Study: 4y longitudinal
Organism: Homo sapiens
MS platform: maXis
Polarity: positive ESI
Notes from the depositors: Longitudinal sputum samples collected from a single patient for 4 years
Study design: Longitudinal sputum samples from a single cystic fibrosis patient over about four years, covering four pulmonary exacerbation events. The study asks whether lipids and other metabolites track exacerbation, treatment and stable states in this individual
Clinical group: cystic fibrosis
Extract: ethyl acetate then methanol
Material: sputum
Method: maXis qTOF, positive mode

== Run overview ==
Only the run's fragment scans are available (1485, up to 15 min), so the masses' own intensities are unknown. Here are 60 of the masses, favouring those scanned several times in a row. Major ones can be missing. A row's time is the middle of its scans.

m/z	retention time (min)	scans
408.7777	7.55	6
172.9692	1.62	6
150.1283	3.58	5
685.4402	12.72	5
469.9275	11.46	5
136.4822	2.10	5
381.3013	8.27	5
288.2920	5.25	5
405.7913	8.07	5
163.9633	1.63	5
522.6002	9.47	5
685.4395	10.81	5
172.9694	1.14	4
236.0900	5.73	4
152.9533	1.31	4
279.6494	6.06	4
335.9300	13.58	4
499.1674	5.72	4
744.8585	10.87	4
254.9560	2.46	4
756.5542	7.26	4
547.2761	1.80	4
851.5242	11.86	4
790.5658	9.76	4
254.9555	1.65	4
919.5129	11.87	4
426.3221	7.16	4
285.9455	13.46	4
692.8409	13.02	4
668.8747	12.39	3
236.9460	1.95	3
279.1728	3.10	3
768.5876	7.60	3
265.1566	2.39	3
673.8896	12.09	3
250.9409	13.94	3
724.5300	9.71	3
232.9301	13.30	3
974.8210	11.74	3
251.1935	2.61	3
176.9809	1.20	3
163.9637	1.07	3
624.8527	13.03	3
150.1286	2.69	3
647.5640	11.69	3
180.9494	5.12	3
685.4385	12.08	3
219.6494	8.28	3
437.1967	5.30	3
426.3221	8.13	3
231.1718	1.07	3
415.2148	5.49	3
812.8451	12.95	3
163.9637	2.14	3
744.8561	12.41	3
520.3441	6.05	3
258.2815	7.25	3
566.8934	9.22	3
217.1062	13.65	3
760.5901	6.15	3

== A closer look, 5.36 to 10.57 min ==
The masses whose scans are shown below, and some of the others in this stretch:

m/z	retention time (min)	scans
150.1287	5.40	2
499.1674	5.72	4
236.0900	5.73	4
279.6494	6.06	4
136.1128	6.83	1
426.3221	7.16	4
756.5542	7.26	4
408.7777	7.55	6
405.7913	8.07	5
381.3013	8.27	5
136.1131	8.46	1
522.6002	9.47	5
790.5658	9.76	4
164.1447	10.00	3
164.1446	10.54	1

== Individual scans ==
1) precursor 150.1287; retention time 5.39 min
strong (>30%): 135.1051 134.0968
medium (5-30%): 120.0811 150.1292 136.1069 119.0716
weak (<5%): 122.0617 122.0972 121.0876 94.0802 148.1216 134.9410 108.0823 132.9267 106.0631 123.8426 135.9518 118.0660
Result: The ion is C10H16N+. Class: Pyridines and derivatives.

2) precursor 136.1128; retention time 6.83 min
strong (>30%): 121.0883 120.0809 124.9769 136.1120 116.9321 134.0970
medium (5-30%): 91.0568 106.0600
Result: The ion is C9H14N+.

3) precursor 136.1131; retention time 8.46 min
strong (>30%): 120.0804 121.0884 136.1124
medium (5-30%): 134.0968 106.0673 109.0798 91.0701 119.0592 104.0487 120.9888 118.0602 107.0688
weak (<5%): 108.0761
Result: The ion is C9H14N+.

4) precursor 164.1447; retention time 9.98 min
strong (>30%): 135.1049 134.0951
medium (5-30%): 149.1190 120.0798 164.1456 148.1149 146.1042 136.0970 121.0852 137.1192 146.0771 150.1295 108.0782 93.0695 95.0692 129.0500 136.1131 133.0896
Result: Ion C11H18N+, likely [M+H]+ of C11H17N; structure open. Class: Pyridines and derivatives.

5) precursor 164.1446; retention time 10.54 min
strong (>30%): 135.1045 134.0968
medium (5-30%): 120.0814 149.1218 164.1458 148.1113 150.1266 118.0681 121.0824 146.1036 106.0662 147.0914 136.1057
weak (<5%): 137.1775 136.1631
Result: Ion C11H18N+, likely [M+H]+ of C11H17N; structure open. Class: Pyridines and derivatives.

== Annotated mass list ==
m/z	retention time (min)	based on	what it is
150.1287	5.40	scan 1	C10H16N+
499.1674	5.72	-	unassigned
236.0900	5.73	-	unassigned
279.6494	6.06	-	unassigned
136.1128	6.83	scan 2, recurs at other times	C9H14N+ (perhaps background, or a peak's tail)
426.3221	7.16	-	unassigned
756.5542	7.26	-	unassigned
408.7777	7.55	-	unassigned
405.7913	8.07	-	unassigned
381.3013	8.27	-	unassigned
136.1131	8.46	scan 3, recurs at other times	C9H14N+ (perhaps background, or a peak's tail)
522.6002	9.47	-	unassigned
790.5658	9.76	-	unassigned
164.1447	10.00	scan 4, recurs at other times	probably C11H17N [M+H]+ (perhaps background, or a peak's tail)
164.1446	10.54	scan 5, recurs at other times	probably C11H17N [M+H]+ (perhaps background, or a peak's tail)